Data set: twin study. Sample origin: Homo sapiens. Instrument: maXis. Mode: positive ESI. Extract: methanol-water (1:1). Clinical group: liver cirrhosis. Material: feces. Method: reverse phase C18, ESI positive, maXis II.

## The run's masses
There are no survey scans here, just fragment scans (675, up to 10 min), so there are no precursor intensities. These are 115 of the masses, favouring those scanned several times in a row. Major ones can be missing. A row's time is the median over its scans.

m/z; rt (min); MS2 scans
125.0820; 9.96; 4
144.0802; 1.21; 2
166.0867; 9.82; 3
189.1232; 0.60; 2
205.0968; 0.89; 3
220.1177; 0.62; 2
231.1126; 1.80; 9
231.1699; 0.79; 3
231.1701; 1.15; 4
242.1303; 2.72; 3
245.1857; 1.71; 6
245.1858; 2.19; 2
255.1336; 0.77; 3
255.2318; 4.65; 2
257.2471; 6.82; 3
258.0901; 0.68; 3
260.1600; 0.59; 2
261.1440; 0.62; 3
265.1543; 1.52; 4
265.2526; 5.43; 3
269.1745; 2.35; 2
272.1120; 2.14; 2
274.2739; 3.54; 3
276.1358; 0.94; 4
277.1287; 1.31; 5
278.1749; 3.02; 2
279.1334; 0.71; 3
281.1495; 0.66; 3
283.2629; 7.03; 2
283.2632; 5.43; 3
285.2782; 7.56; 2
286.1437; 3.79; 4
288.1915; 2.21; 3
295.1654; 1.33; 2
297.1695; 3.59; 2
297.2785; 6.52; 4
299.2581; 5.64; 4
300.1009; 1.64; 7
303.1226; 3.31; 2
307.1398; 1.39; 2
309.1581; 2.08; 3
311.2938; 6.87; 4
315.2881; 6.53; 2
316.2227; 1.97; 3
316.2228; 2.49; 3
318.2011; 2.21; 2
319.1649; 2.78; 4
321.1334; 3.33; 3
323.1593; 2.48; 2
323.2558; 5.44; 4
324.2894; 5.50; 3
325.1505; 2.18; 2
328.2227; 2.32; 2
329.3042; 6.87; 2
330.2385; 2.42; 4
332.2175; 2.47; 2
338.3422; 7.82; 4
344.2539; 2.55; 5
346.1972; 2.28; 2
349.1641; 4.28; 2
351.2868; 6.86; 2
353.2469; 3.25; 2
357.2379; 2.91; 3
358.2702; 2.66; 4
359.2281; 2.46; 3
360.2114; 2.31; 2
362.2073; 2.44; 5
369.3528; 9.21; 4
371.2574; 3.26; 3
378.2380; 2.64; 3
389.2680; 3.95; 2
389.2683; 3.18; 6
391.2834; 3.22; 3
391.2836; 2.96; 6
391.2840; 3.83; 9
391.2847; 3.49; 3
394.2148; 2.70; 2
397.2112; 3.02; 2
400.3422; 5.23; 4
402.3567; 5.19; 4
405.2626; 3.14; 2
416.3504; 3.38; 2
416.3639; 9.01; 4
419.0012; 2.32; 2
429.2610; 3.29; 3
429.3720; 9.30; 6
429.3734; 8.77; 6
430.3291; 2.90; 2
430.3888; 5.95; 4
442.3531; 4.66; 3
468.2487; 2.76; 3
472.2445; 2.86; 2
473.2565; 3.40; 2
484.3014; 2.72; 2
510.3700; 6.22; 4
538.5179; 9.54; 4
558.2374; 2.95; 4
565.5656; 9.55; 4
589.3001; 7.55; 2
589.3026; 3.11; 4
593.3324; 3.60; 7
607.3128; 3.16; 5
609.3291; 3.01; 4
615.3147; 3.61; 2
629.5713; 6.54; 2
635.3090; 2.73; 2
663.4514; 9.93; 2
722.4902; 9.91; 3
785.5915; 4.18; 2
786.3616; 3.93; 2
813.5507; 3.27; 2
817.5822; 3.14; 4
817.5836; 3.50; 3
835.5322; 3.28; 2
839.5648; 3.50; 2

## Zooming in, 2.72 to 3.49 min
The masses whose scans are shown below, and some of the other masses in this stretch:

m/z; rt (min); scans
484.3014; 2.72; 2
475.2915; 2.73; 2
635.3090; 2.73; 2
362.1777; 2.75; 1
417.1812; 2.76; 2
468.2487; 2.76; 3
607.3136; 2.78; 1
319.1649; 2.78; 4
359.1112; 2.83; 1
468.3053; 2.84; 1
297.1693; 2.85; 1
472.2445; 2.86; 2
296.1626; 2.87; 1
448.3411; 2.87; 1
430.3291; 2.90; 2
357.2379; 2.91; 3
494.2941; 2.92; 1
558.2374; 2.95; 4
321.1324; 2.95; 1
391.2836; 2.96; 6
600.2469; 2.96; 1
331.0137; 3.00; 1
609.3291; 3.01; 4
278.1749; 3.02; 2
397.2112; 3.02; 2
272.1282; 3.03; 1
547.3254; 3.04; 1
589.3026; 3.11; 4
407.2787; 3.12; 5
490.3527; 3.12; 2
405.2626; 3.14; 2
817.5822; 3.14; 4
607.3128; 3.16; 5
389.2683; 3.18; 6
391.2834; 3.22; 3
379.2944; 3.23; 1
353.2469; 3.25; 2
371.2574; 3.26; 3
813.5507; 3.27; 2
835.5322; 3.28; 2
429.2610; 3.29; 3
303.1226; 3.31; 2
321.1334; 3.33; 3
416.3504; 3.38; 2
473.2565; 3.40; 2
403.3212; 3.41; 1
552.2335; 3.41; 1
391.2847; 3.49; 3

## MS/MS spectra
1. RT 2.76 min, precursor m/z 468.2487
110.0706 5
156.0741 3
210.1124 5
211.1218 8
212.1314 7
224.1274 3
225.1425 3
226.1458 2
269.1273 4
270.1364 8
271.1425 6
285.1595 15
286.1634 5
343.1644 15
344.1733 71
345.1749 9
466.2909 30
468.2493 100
Tentative composition C26H34N3O5+. May be an in-source fragment. Confidence 0.86.
Peak assignments:
- 468.2493 C26H34N3O5+ (precursor)
- 344.1733 C19H24N2O4+•
- 343.1644 C19H23N2O4+ (C7H11NO lost)
- 285.1595 C17H21N2O2+ (C9H13NO3 lost)
- 271.1425 C16H19N2O2+ (C10H15NO3 lost)
- 270.1364 C16H18N2O2+•
- 269.1273 C16H17N2O2+ (C10H17NO3 lost)
- 225.1425 C8H21N2O5+
- 211.1218 C14H15N2+
- 210.1124 C11H16NO3+
- 110.0706 C5H8N3+

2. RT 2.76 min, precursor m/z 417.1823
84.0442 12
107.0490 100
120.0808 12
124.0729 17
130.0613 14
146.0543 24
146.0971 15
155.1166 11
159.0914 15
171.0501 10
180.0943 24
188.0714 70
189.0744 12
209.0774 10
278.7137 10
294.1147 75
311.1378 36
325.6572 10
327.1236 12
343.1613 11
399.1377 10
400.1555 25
Tentative composition C25H25N2O4+. This scan alone may not settle the call. Confidence 0.57.
Peak assignments:
- 400.1555 C25H22NO4+ (NH3 lost)
- 327.1236 C22H17NO2+•
- 311.1378 C18H19N2O3+ (C7H6O lost)
- 294.1147 C21H14N2+•
- 159.0914 C10H11N2+
- 155.1166 C8H15N2O+
- 120.0808 C8H10N+
- 107.0490 C7H7O+
- 84.0442 C4H6NO+

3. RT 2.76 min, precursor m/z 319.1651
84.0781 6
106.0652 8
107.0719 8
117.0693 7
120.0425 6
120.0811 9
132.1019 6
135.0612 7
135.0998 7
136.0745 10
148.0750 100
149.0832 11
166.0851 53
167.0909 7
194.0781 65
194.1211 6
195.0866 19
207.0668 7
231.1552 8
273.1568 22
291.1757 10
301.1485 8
Ion C17H23N2O4+, likely [M+H]+ of C17H22N2O4; structure open. Confidence 0.88.
Peak assignments:
- 166.0851 C9H12NO2+ (C8H11NO2 lost)
- 149.0832 C9H11NO+•
- 148.0750 C9H10NO+ (C8H13NO3 lost)
- 136.0745 C8H10NO+ (C9H13NO3 lost)
- 132.1019 C6H14NO2+ (C11H9NO2 lost)
- 120.0811 C8H10N+ (C9H13NO4 lost)
- 117.0693 C9H9+
- 106.0652 C7H8N+

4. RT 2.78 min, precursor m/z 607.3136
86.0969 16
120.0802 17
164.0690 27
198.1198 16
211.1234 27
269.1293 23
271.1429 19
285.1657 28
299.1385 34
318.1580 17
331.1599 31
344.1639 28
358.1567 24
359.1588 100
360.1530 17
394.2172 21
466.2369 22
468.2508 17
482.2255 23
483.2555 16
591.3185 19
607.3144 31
Ion C33H43N4O7+, likely [M+H]+ of C33H42N4O7; structure open. This scan alone may not settle the call. Confidence 0.73.
Peak assignments:
- 607.3144 C33H43N4O7+ (precursor)
- 482.2255 C26H32N3O6+ (C7H11NO lost)
- 466.2369 C31H32NO3+
- 394.2172 C28H28NO+
- 360.1530 C18H22N3O5+
- 359.1588 C19H23N2O5+
- 358.1567 C24H22O3+•
- 344.1639 C23H22NO2+
- 331.1599 C13H23N4O6+
- 318.1580 C20H20N3O+
- 299.1385 C17H19N2O3+
- 285.1657 C10H25N2O7+
- 271.1429 C16H19N2O2+
- 269.1293 C16H17N2O2+
- 211.1234 C14H15N2+
- 164.0690 C7H8N4O+•
- 120.0802 C8H10N+
- 86.0969 C5H12N+

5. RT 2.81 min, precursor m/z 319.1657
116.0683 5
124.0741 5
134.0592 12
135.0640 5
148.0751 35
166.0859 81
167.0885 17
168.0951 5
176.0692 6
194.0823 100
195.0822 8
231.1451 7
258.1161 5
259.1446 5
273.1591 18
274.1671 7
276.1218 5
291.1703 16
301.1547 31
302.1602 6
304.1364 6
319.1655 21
Ion C17H23N2O4+, likely [M+H]+ of C17H22N2O4; structure open. Confidence 0.93.
Peak assignments:
- 319.1655 C17H23N2O4+ (precursor)
- 301.1547 C17H21N2O3+ (H2O lost)
- 291.1703 C16H23N2O3+ (CO lost)
- 276.1218 C15H18NO4+ (C2H5N lost)
- 273.1591 C16H21N2O2+ (CH2O2 lost)
- 259.1446 C15H19N2O2+ (C2H4O2 lost)
- 176.0692 C10H10NO2+ (C7H13NO2 lost)
- 166.0859 C9H12NO2+ (C8H11NO2 lost)
- 148.0751 C9H10NO+ (C8H13NO3 lost)
- 134.0592 C8H8NO+ (C9H15NO3 lost)

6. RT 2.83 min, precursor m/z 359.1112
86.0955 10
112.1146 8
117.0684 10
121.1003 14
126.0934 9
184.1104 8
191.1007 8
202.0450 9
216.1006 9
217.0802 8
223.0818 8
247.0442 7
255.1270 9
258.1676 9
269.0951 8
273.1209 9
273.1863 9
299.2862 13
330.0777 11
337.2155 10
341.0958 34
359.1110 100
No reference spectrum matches. No confident formula. Low-mass fragments fit 121.1003 C9H13+, 86.0955 C5H12N+. Commonly read as 86.0955 (leucine or isoleucine immonium), though other structures fit.

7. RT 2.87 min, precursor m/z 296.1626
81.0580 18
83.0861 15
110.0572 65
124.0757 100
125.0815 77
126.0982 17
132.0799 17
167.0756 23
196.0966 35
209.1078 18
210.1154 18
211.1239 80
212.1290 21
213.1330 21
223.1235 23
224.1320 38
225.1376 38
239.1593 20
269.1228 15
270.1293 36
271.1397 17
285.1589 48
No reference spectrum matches. No confident formula. Low-mass fragments fit 132.0799 C9H10N+, 125.0815 C5H9N4+, 124.0757 C7H10NO+, 83.0861 C6H11+.

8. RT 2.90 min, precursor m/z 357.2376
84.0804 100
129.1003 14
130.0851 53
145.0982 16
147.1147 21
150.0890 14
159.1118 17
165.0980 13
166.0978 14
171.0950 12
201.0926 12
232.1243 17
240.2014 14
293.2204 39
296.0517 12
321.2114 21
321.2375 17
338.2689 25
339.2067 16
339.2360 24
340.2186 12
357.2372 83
Tentative composition C18H33N2O5+.

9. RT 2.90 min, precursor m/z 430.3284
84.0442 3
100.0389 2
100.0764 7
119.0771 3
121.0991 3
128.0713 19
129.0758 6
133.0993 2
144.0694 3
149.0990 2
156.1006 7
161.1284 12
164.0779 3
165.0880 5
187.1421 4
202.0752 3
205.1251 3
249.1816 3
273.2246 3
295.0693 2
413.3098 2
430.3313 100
Tentative composition C27H44NO3+. This scan alone may not settle the call.

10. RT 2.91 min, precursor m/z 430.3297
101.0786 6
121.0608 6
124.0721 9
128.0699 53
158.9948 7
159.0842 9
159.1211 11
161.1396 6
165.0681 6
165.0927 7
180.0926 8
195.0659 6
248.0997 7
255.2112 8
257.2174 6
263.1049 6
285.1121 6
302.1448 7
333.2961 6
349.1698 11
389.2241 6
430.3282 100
Tentative composition C27H44NO3+.

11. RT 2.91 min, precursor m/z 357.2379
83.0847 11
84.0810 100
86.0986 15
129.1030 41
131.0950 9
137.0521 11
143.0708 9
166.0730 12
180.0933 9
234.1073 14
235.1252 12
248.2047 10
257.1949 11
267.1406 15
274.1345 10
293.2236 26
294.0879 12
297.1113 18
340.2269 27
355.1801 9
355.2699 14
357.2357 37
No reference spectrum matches. No confident formula. Low-mass fragments fit 143.0708 C7H11O3+, 84.0810 C5H10N+, 83.0847 C6H11+. Commonly read as 84.0810 (lysine or pipecolate immonium), though other structures fit.

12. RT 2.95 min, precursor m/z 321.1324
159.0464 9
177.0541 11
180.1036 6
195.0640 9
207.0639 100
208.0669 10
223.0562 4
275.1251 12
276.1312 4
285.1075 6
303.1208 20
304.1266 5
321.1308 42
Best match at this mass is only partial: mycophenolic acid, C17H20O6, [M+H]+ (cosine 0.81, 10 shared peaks). No confident formula. Losses from the precursor: H2O to 303.1208.

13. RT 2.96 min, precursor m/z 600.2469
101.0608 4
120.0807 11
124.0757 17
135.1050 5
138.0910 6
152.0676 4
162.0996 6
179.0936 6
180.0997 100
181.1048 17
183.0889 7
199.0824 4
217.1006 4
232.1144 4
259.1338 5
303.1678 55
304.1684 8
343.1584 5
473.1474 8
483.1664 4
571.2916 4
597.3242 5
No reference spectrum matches. No confident formula. Low-mass fragments fit 124.0757 C7H10NO+, 120.0807 C8H10N+.

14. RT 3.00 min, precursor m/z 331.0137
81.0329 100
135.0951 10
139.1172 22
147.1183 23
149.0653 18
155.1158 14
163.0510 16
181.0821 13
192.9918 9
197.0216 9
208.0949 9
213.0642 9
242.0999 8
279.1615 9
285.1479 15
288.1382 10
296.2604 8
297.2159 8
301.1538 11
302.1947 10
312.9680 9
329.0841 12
Ion C12H12ClN2O5S+, likely [M+H]+ of C12H11ClN2O5S; structure open. Much of the strong signal is not assigned to this ion.

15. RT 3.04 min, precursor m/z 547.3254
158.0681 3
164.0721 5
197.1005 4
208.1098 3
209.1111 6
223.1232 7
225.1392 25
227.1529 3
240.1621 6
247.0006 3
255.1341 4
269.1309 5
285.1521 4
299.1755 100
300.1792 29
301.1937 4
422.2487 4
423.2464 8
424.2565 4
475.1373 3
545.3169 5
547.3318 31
Tentative composition C32H43N4O4+. Confidence 0.57.
Peak assignments:
- 547.3318 C32H43N4O4+ (precursor)
- 299.1755 C18H23N2O2+
- 269.1309 C21H17+
- 225.1392 C15H17N2+
- 223.1232 C15H15N2+

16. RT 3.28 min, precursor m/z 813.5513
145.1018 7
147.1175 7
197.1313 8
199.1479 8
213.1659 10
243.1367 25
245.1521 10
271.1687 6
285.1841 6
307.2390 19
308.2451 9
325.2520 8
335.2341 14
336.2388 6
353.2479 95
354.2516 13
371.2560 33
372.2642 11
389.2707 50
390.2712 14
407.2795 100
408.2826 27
Ion formula C48H77O10+; adduct and structure open. Confidence 1.00. Likely class: Steroids and steroid derivatives.
Peak assignments:
- 407.2795 C24H39O5+
- 372.2642 C24H36O3+•
- 371.2560 C24H35O3+
- 353.2479 C24H33O2+
- 335.2341 C24H31O+
- 325.2520 C23H33O+
- 285.1841 C19H25O2+
- 271.1687 C18H23O2+
- 245.1521 C16H21O2+
- 243.1367 C16H19O2+
- 199.1479 C15H19+
- 197.1313 C15H17+

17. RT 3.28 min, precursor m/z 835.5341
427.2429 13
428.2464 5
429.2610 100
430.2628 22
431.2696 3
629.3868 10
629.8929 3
Ion formula C48H76NaO10+; adduct and structure open. Confidence 1.00. Likely class: Steroids and steroid derivatives.

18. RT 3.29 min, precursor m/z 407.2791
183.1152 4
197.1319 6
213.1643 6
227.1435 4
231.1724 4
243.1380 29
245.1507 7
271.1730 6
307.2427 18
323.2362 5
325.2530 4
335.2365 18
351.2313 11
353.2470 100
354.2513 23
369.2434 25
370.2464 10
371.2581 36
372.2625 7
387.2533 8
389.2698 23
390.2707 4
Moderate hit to 3-alpha-7-beta-12-keto, CC(CCC(=O)O)C1CCC2C3C(O)CC4CC(O)CCC4(C)C3CC(=O)C12C; C24H38O5 as [M+H]+. The formula is firmer than the structure. Could also be 7-Ketodeoxycholic acid (CC(CCC(=O)O)C1CCC2C3C(=O)CC4CC(O)CCC4(C)C3CC(O)C12C).
Peak assignments:
- 389.2698 C24H37O4+ (H2O lost)
- 371.2581 C24H35O3+ (2 H2O lost)
- 353.2470 C24H33O2+ (3 H2O lost)
- 335.2365 C24H31O+
- 325.2530 C23H33O+
- 307.2427 C23H31+
- 231.1724 C16H23O+ (C8H16O4 lost)
- 213.1643 C16H21+ (C8H18O5 lost)
- 197.1319 C15H17+
- 183.1152 C14H15+

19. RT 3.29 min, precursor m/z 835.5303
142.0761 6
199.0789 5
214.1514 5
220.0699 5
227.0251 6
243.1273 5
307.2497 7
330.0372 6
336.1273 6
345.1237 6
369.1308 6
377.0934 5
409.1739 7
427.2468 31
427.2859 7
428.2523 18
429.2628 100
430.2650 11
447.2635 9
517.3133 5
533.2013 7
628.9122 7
Tentative composition C48H76NaO10+. Confidence 0.80.
Peak assignments:
- 429.2628 C26H37O5+

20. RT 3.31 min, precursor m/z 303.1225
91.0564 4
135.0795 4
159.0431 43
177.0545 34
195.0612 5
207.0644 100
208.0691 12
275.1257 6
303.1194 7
Likely mycophenolic acid, COc1c(C)c2c(c(O)c1CC=C(C)CCC(=O)O)C(=O)OC2 (C17H20O6, [M+H-H2O]+). Confidence 0.86.
Peak assignments:
- 303.1194 C17H19O5+ (precursor)
- 275.1257 C16H19O4+ (CO lost)
- 207.0644 C11H11O4+ from *Cc1c(O)c2c(c(C)c1OC)COC2=O
- 177.0545 C10H9O3+ (C7H10O2 lost)
- 159.0431 C10H7O2+ (C7H12O3 lost)
Possible structures for C17H20O6 [M+H-H2O]+ (probability):
- 0.86 mycophenolic acid, COc1c(C)c2c(c(O)c1CC=C(C)CCC(=O)O)C(=O)OC2
- 0.03 COc1c(C)c2c(c(O)c1CC=C(C)CCC(=O)O)CC(=O)O2
- 0.11 not listed

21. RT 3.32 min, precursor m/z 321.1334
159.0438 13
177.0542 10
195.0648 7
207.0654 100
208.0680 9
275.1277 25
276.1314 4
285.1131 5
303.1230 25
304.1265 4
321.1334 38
Comes out with scan 20, and together they fit one molecule, C17H20O6, as [M+H-H2O]+ there and [M+H]+ here. [M+H]+ of mycophenolic acid (C17H20O6); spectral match. COc1c(C)c2c(c(O)c1CC=C(C)CCC(=O)O)C(=O)OC2 Regioisomers cannot be ruled out by MS2. Class: Isocoumarans.
Peak assignments:
- 321.1334 C17H21O6+ (precursor)
- 303.1230 C17H19O5+ (H2O lost)
- 275.1277 C16H19O4+ (CH2O2 lost)
- 207.0654 C11H11O4+ from *Cc1c(O)c2c(c(C)c1OC)COC2=O
- 195.0648 C10H11O4+ from *c1c(O)c2c(c(C)c1OC)COC2=O
- 177.0542 C10H9O3+ (C7H12O3 lost)
- 159.0438 C10H7O2+ (C7H14O4 lost)

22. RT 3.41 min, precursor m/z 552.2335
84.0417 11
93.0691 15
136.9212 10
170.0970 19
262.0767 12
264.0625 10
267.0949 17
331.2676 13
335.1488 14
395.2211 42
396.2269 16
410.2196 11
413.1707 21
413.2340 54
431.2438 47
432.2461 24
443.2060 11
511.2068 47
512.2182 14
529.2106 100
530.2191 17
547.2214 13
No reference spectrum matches. No confident formula. Low-mass fragments fit 93.0691 C7H9+.

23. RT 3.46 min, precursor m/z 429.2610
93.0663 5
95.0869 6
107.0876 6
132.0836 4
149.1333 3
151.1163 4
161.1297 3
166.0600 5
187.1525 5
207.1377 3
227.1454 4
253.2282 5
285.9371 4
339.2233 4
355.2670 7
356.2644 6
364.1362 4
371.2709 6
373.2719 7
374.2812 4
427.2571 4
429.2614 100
Tentative composition C24H38NaO5+. This scan alone may not settle the call.

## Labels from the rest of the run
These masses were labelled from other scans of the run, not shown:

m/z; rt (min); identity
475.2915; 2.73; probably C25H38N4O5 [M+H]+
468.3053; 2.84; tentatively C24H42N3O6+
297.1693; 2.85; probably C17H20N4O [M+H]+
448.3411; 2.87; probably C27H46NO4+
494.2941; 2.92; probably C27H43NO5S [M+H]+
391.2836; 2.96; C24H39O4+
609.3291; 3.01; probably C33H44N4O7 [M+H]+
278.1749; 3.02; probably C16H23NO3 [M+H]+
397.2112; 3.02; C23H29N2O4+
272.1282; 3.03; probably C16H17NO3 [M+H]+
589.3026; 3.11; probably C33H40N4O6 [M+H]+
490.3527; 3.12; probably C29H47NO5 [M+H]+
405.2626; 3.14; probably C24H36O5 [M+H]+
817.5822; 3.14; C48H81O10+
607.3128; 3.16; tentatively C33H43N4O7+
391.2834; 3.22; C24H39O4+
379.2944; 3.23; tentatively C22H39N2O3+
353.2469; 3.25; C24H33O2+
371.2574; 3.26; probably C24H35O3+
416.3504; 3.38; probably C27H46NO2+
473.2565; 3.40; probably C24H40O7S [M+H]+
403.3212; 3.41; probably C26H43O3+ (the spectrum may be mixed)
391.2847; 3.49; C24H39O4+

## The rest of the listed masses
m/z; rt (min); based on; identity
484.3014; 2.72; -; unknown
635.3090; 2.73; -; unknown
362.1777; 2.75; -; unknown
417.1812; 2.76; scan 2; tentatively C25H25N2O4+
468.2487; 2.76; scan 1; tentatively C26H34N3O5+
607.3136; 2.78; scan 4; probably C33H42N4O7 [M+H]+
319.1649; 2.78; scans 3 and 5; probably C17H22N2O4 [M+H]+
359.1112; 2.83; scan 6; unknown
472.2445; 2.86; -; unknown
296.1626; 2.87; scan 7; unknown
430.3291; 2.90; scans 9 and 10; tentatively C27H44NO3+
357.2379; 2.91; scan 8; tentatively C18H33N2O5+
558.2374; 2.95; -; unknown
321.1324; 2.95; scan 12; unknown
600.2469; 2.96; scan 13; unknown
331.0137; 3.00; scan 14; probably C12H11ClN2O5S [M+H]+ (the spectrum may be mixed)
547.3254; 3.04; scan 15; tentatively C32H43N4O4+
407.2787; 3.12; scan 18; tentatively 3-alpha-7-beta-12-keto or an isomer, C24H38O5 [M+H]+
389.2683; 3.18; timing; probably [M+H-H2O]+ of the molecule that gives 407.2787 (tentatively 3-alpha-7-beta-12-keto or an isomer)
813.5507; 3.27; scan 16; C48H77O10+
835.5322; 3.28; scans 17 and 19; C48H76NaO10+
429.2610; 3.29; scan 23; tentatively C24H38NaO5+
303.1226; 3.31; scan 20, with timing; probably [M+H-H2O]+ of the molecule that gives 321.1334 (putatively mycophenolic acid)
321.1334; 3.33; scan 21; putatively mycophenolic acid, C17H20O6 [M+H]+
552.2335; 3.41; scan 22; unknown

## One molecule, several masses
- At 3.12 min, 2 masses probably come from one molecule, tentatively 3-alpha-7-beta-12-keto or an isomer (C24H38O5): 407.2787 [M+H]+ and 389.2683 [M+H-H2O]+.
- At 3.33 min, 2 masses probably come from one molecule, putatively mycophenolic acid (C17H20O6): 321.1334 [M+H]+ and 303.1226 [M+H-H2O]+.